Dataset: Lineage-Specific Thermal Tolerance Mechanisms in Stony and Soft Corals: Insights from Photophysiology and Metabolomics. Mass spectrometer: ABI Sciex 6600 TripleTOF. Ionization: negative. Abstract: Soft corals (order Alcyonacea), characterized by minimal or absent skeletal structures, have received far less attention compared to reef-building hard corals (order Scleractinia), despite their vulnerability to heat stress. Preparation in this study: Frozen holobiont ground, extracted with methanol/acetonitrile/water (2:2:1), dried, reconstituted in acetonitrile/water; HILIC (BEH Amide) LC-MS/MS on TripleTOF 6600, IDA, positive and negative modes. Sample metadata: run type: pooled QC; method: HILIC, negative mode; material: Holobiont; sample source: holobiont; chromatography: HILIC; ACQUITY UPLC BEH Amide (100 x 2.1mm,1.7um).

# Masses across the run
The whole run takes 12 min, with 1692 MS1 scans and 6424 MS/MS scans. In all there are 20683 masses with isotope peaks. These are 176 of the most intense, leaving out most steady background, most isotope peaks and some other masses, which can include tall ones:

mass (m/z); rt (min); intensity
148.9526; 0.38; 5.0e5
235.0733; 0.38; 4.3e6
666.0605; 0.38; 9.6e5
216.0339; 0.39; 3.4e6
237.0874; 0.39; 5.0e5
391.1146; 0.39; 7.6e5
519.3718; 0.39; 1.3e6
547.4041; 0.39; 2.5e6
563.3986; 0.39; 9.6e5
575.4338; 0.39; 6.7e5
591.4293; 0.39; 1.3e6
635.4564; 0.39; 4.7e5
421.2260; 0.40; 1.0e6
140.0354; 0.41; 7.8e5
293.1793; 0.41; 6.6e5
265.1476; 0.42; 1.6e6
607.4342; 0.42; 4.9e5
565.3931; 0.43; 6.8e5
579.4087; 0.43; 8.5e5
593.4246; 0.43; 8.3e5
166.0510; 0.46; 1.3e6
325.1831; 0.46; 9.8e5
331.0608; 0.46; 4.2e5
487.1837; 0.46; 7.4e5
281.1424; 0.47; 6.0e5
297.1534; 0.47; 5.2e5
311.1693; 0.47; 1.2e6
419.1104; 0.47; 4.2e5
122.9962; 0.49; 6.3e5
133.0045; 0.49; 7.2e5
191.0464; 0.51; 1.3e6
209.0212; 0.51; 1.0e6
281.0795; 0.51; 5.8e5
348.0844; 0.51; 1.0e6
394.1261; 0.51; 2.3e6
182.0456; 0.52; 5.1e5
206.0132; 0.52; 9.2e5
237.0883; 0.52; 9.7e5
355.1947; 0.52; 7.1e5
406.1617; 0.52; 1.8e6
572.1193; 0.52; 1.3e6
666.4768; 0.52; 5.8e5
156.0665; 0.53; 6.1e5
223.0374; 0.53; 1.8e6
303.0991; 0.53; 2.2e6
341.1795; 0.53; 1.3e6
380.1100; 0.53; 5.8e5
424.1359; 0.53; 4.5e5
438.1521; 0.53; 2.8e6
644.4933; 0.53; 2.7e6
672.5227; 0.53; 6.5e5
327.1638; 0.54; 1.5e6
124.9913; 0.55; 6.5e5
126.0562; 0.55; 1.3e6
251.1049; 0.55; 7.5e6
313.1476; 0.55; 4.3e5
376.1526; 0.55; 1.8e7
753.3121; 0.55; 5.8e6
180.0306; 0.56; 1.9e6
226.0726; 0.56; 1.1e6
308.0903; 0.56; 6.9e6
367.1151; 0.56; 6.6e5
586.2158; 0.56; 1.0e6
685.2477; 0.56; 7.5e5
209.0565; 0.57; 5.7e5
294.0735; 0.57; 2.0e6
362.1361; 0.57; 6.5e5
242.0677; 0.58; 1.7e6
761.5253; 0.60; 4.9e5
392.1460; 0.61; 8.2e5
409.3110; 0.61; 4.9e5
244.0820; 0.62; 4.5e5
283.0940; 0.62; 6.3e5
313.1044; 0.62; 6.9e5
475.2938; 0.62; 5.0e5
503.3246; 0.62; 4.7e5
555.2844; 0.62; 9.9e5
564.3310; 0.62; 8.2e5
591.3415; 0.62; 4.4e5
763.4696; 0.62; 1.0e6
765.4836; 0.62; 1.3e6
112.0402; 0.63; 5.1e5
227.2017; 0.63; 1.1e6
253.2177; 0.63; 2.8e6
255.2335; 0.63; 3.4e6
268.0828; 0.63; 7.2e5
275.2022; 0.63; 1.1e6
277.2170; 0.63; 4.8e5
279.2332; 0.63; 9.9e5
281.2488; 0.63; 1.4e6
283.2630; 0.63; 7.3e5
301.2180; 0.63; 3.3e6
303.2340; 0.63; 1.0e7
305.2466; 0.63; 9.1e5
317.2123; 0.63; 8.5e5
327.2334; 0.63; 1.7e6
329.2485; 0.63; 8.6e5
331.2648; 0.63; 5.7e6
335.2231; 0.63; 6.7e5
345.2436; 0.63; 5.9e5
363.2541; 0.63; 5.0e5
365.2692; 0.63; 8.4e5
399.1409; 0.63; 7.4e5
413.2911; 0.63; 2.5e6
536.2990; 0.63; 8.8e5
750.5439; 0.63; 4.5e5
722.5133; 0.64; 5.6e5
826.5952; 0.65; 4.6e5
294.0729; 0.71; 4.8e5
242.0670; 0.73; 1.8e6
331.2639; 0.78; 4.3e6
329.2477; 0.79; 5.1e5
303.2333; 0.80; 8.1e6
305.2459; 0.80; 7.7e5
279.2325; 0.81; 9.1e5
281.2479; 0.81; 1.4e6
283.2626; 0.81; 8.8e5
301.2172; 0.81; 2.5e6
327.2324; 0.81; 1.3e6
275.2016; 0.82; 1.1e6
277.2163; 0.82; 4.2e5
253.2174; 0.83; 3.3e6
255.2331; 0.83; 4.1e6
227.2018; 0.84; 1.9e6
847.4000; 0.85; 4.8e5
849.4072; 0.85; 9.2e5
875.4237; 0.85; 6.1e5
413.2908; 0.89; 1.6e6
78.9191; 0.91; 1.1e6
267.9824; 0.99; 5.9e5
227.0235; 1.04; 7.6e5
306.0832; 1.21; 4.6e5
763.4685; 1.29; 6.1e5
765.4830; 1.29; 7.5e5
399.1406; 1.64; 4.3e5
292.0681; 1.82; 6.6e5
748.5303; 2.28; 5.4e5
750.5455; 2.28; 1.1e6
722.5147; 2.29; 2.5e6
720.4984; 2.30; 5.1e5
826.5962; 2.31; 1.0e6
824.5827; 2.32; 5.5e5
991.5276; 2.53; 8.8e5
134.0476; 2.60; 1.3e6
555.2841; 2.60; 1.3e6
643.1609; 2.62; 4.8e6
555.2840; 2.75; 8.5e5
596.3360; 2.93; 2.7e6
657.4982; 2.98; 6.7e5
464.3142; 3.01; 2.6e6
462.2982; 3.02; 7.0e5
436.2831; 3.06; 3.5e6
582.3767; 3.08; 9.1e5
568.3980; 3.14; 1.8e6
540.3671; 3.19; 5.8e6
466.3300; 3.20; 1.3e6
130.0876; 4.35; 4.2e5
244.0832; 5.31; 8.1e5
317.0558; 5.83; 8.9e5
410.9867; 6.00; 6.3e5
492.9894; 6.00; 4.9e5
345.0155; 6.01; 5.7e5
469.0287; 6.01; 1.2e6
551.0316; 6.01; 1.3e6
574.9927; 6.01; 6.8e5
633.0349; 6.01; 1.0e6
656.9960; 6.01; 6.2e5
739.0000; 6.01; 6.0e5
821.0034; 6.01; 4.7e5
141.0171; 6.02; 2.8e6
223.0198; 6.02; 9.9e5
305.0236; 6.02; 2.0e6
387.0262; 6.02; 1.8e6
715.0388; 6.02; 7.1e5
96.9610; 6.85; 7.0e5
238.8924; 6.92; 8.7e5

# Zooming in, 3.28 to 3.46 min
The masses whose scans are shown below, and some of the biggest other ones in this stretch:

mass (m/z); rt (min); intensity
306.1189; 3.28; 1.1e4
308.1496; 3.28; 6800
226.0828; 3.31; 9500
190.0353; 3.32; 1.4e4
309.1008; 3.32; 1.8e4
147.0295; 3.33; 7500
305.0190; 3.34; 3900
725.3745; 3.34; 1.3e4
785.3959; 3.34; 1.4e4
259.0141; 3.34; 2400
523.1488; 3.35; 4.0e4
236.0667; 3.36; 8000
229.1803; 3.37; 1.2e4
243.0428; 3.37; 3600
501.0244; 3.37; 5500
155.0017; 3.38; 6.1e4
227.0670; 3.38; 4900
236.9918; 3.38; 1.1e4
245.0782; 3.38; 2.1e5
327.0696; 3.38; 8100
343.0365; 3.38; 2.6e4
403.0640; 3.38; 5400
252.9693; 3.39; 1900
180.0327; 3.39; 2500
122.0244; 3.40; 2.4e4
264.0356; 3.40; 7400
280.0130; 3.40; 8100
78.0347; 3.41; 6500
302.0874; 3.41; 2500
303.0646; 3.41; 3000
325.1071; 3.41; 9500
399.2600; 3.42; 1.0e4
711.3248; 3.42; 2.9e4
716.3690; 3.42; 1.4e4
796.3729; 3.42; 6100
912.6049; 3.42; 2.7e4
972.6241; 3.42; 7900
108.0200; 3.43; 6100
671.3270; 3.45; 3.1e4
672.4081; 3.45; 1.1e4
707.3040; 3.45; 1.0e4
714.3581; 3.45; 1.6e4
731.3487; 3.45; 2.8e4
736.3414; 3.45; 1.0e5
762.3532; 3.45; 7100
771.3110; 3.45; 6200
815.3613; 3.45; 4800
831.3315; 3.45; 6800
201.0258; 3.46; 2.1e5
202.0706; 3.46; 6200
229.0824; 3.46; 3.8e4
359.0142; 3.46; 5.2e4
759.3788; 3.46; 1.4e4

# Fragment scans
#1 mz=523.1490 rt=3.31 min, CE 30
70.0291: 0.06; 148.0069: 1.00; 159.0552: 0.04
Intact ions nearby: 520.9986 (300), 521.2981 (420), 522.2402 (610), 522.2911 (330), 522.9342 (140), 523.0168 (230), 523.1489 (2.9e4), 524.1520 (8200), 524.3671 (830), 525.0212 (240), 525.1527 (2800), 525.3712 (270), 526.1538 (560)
By mass alone: 70.0291 C3H4NO-. Ranked ion formulas (unconfirmed): C23H28N2O10P-, score 0.13.

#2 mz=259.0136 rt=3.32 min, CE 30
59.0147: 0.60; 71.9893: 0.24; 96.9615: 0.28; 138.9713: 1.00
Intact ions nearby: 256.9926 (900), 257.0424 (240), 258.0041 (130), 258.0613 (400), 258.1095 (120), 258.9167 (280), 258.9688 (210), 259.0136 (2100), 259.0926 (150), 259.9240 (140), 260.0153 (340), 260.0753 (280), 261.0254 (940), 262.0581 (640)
Tentative composition C6H11O9S-.
Ranked candidates for C6H12O9S [M-H]-: galactose 6-sulfate, O=S(=O)(O)OCC1OC(O)C(O)C(O)C1O: 0.08 | 3-O-sulfo-galactopyranose, O=S(=O)(O)OC1C(O)C(O)OC(CO)C1O: 0.03 | other: 0.89
Annotated peaks: 138.9713 C2H3O5S- | 59.0147 C2H3O2-

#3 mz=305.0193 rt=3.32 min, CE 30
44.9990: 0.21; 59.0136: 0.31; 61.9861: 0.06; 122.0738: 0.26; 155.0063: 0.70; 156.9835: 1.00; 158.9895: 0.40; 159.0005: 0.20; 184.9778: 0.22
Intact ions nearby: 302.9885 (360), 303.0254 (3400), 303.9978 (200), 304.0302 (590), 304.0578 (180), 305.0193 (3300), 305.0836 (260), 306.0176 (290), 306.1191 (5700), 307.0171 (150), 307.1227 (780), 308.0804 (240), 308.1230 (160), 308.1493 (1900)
Tentative composition C7H13O11S-. Another ion of the same compound would help confirm this. Some main peaks are unassigned, so the spectrum may be mixed.

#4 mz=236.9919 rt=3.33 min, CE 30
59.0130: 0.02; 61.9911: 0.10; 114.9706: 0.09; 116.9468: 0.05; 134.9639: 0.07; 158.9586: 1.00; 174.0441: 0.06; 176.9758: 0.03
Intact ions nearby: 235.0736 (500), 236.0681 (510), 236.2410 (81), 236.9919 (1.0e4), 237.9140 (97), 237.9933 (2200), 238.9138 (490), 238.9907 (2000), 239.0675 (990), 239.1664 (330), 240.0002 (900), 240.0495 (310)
Likely inorganic or metal-containing ion.

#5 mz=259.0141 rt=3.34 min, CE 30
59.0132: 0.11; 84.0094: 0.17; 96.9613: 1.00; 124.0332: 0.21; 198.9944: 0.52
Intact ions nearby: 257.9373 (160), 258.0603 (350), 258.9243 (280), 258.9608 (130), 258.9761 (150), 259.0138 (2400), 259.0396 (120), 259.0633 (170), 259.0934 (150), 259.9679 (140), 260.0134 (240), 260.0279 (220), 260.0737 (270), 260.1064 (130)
Ion formula C6H11O9S-; adduct and structure open. This scan alone may not settle the call.
Annotated peaks: 96.9613 HO4S- | 59.0132 C2H3O2-

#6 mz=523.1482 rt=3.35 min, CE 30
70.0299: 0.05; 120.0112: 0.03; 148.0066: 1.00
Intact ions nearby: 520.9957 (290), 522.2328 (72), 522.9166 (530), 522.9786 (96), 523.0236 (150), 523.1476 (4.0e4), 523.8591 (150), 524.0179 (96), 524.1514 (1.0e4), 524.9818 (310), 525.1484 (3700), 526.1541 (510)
By mass alone: 70.0299 C3H4NO-. Ranked ion formulas (unconfirmed): C16H31N2O15S-, score 0.13.

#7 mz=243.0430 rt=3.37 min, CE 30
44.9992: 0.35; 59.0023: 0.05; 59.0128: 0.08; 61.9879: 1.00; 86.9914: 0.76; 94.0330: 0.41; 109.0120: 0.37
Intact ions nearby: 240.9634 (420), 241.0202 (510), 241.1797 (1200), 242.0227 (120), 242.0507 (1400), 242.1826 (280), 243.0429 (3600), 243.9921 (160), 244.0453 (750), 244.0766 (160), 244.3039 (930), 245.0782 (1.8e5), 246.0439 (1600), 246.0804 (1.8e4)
Ion formula C9H11N2O4S-; adduct and structure open. Class: Carboxylic acids and derivatives. This scan alone may not settle the call.
Annotated peaks: 109.0120 C6H5S- | 86.9914 C3H3OS- | 59.0128 C2H3O2- | 44.9992 CHO2-

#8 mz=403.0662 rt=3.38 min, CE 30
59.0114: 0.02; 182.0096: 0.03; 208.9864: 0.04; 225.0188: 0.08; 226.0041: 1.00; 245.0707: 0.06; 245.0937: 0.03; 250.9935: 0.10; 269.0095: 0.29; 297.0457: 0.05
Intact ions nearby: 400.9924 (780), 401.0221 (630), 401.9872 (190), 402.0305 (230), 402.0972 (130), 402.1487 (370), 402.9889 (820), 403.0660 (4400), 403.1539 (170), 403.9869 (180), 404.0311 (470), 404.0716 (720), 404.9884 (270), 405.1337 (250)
Ranked ion formulas (unconfirmed): C13H16N4O9P-, score 0.28.

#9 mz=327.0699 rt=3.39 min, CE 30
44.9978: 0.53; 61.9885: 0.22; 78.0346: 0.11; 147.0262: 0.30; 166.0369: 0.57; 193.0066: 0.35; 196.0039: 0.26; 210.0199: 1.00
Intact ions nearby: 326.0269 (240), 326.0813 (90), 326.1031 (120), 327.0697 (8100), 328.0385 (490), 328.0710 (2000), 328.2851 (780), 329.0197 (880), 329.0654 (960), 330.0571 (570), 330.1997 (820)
Ranked ion formulas (unconfirmed): C14H14F2N2O3P-, score 0.46.

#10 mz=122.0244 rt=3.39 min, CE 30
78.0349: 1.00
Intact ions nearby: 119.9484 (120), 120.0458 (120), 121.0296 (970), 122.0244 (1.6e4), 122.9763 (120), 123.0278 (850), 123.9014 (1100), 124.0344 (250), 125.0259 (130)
[M-H]- of C6H5NO2; best candidate, uncertain: nicotinic acid, O=C(O)c1cccnc1.
Ranked candidates for C6H5NO2 [M-H]-: nicotinic acid, O=C(O)c1cccnc1: 0.52 | Isonicotinic acid, O=C(O)c1ccncc1: 0.16 | 5-cyanopent-2-ynoic acid, N#CCCC#CC(=O)O: 0.05 | other: 0.27
Annotated peaks: 78.0349 C5H4N- (loss of CO2)

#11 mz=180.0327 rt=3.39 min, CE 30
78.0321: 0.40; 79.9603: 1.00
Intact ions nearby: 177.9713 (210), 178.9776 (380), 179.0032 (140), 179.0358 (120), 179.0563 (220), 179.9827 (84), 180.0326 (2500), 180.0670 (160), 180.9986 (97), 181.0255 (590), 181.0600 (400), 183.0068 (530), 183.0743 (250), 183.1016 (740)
Tentative composition C5H10NO4S-. This scan alone may not settle the call. Some main peaks are unassigned, so the spectrum may be mixed.

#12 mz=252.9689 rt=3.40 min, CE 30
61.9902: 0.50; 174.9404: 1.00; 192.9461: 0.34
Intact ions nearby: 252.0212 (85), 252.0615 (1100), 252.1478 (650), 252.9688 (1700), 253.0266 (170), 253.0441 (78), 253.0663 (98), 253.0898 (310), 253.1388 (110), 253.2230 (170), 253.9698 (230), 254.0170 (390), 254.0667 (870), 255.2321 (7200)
Likely inorganic or metal-containing ion.

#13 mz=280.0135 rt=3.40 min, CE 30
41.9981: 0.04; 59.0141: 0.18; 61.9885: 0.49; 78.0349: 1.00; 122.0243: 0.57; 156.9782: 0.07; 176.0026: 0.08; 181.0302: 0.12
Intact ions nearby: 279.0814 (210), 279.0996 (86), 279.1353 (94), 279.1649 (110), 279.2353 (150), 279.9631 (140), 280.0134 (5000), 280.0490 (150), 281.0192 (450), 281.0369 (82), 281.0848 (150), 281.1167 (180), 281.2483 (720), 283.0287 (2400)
Ranked ion formulas (unconfirmed): C8H12NO6P2-, score 0.81. Under C8H12NO6P2-: fragment formulas: 122.0243 C6H4NO2-, 78.0349 C5H4N-, 59.0141 C2H3O2-.

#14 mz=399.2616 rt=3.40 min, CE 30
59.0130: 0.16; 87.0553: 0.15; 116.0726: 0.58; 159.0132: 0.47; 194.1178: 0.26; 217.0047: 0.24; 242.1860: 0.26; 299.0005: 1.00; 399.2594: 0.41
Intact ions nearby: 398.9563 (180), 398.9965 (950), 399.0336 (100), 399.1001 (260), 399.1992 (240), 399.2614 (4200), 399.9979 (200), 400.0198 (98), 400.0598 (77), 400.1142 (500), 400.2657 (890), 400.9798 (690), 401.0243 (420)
By mass alone: 116.0726 C5H10NO2-, 87.0553 C3H7N2O-, 59.0130 C2H3O2-.

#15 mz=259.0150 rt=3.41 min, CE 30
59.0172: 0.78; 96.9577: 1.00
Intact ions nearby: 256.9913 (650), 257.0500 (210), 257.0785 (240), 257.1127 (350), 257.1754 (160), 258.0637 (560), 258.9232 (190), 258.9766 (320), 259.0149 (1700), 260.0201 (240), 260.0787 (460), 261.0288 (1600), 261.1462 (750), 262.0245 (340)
Ion formula C6H11O9S-; adduct and structure open. This scan alone may not settle the call. Some main peaks are unassigned, so the spectrum may be mixed.

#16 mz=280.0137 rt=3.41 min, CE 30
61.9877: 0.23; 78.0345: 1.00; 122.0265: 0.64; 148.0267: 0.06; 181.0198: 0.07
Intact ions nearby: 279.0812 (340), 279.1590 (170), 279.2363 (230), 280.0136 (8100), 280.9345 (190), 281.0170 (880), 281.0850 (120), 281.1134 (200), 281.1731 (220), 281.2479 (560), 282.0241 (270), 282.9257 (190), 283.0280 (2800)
No confident match or formula.

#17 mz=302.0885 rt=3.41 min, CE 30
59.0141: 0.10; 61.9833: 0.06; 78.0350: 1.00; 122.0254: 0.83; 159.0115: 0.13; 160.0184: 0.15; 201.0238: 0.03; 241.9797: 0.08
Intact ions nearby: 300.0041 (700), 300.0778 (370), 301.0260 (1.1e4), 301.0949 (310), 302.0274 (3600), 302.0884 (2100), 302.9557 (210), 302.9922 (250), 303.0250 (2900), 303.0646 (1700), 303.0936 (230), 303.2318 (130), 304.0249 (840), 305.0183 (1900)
Tentative composition C12H16NO8-. The spectrum may be mixed.
Ranked candidates for C12H17NO8 [M-H]-: O=C(OC(O)C(O)C(O)C(O)C(O)CO)c1cccnc1: 0.43 | other: 0.57
Annotated peaks: 122.0254 C6H4NO2- | 78.0350 C5H4N- | 59.0141 C2H3O2-

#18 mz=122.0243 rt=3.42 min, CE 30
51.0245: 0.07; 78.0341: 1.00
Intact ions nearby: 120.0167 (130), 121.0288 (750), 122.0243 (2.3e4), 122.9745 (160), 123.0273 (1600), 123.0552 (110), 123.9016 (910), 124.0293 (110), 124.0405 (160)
[M-H]- of C6H5NO2; best candidate, uncertain: nicotinic acid, O=C(O)c1cccnc1.
Ranked candidates for C6H5NO2 [M-H]-: nicotinic acid, O=C(O)c1cccnc1: 0.52 | Isonicotinic acid, O=C(O)c1ccncc1: 0.16 | 5-cyanopent-2-ynoic acid, N#CCCC#CC(=O)O: 0.05 | other: 0.27
Annotated peaks: 78.0341 C5H4N- (loss of CO2) | 51.0245 C4H3- (loss of C2HNO2)

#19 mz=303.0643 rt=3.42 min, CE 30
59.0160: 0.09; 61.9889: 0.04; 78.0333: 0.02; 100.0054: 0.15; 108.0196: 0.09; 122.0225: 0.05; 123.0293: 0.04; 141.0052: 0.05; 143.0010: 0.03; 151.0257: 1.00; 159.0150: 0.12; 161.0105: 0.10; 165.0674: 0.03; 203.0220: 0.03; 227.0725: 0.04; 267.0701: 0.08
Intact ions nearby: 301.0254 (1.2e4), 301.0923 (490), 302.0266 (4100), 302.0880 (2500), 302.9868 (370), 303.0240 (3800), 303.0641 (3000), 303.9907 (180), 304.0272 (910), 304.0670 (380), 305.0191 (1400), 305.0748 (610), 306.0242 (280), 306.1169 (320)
Tentative composition C11H15N2O6S-. Another ion of the same compound would help confirm this. The spectrum may be mixed.
Annotated peaks: 151.0257 C4H7O6-

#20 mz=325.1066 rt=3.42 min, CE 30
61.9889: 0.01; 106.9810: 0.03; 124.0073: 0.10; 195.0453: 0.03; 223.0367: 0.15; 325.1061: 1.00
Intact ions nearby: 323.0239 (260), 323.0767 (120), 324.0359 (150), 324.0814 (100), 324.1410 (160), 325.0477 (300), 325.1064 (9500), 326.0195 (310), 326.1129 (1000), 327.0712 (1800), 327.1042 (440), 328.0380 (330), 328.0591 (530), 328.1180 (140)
Likely CC(C)(CO)C(O)C(=O)NCCC(=O)NCCS(=O)(=O)O (C11H22N2O7S, [M-H]-).
Ranked candidates for C11H22N2O7S [M-H]-: CC(C)(CO)C(O)C(=O)NCCC(=O)NCCS(=O)(=O)O: 0.78 | other: 0.22
Annotated peaks: 325.1061 C11H21N2O7S- precursor | 223.0367 C6H11N2O5S- from *C(=O)NCCC(=O)NCCS(=O)(=O)O | 195.0453 C5H11N2O4S- from *NCCC(=O)NCCS(=O)(=O)O | 124.0073 C2H6NO3S- taurine | 106.9810 C2H3O3S-

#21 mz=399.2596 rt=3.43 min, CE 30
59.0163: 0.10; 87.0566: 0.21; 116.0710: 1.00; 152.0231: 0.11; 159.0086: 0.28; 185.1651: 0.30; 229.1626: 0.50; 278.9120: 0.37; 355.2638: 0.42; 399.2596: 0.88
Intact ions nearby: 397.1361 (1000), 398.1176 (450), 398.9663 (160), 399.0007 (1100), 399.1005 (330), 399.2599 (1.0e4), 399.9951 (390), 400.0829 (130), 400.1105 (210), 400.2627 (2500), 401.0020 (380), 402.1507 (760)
By mass alone: 116.0710 C5H10NO2-, 87.0566 C3H7N2O-.

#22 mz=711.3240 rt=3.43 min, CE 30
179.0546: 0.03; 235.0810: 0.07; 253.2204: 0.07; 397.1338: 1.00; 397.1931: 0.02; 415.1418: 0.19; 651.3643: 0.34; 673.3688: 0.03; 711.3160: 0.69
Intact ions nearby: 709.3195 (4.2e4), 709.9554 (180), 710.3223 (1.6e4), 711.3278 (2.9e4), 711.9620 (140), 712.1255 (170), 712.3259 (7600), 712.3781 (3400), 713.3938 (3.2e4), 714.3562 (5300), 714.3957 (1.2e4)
Ranked ion formulas (unconfirmed): C42H48FN2O5S-, score 0.14.

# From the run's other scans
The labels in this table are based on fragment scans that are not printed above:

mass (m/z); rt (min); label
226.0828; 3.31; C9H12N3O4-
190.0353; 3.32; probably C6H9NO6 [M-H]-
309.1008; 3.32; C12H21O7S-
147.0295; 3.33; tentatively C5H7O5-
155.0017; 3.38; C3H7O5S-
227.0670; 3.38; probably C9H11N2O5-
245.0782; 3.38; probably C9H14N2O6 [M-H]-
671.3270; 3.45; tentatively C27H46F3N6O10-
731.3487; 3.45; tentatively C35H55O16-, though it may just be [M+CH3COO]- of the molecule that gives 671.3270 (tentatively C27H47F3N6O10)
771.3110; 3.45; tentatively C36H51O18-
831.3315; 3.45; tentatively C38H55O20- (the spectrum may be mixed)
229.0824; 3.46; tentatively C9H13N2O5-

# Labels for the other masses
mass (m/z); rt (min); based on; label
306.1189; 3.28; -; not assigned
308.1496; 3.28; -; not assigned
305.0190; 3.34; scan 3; tentatively C7H13O11S- (the spectrum may be mixed)
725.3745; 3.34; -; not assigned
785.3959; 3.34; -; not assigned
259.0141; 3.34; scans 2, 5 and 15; tentatively C6H11O9S-
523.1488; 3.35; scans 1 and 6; not assigned
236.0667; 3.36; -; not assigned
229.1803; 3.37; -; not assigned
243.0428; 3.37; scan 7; probably C9H11N2O4S-
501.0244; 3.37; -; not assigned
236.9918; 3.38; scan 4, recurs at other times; probably an inorganic or metal-containing ion (perhaps background, or a peak's tail)
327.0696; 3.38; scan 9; not assigned
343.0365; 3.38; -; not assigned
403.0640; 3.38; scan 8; not assigned
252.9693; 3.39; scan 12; probably an inorganic or metal-containing ion
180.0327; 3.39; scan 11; tentatively C5H10NO4S- (the spectrum may be mixed)
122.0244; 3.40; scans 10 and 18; tentatively nicotinic acid, C6H5NO2 [M-H]-
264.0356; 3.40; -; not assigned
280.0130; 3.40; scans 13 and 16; not assigned
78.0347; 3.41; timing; probably an in-source fragment of the molecule that gives 122.0244 (tentatively nicotinic acid)
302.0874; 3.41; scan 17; tentatively C12H16NO8- (the spectrum may be mixed)
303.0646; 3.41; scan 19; tentatively C11H15N2O6S- (the spectrum may be mixed)
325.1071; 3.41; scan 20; likely CC(C)(CO)C(O)C(=O)NCCC(=O)NCCS(=O)(=O)O, C11H22N2O7S [M-H]-
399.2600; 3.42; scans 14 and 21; not assigned
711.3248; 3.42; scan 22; not assigned
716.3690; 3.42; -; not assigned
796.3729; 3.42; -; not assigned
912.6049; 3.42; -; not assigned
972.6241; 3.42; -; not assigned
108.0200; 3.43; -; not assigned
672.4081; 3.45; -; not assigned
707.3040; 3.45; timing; probably [M+Cl]- of the molecule that gives 671.3270 (tentatively C27H47F3N6O10)
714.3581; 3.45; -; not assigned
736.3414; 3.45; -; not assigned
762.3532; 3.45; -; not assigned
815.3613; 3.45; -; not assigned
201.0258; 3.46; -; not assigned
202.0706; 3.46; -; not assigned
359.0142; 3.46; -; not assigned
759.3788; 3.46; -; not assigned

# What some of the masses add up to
- At 3.40 min, 2 masses probably come from one molecule, tentatively nicotinic acid (C6H5NO2): 122.0244 [M-H]- and 78.0347 fragment.
- At 3.45 min, 2 masses probably come from one molecule, C27H47F3N6O10: 671.3270 [M-H]- and 707.3040 [M+Cl]-.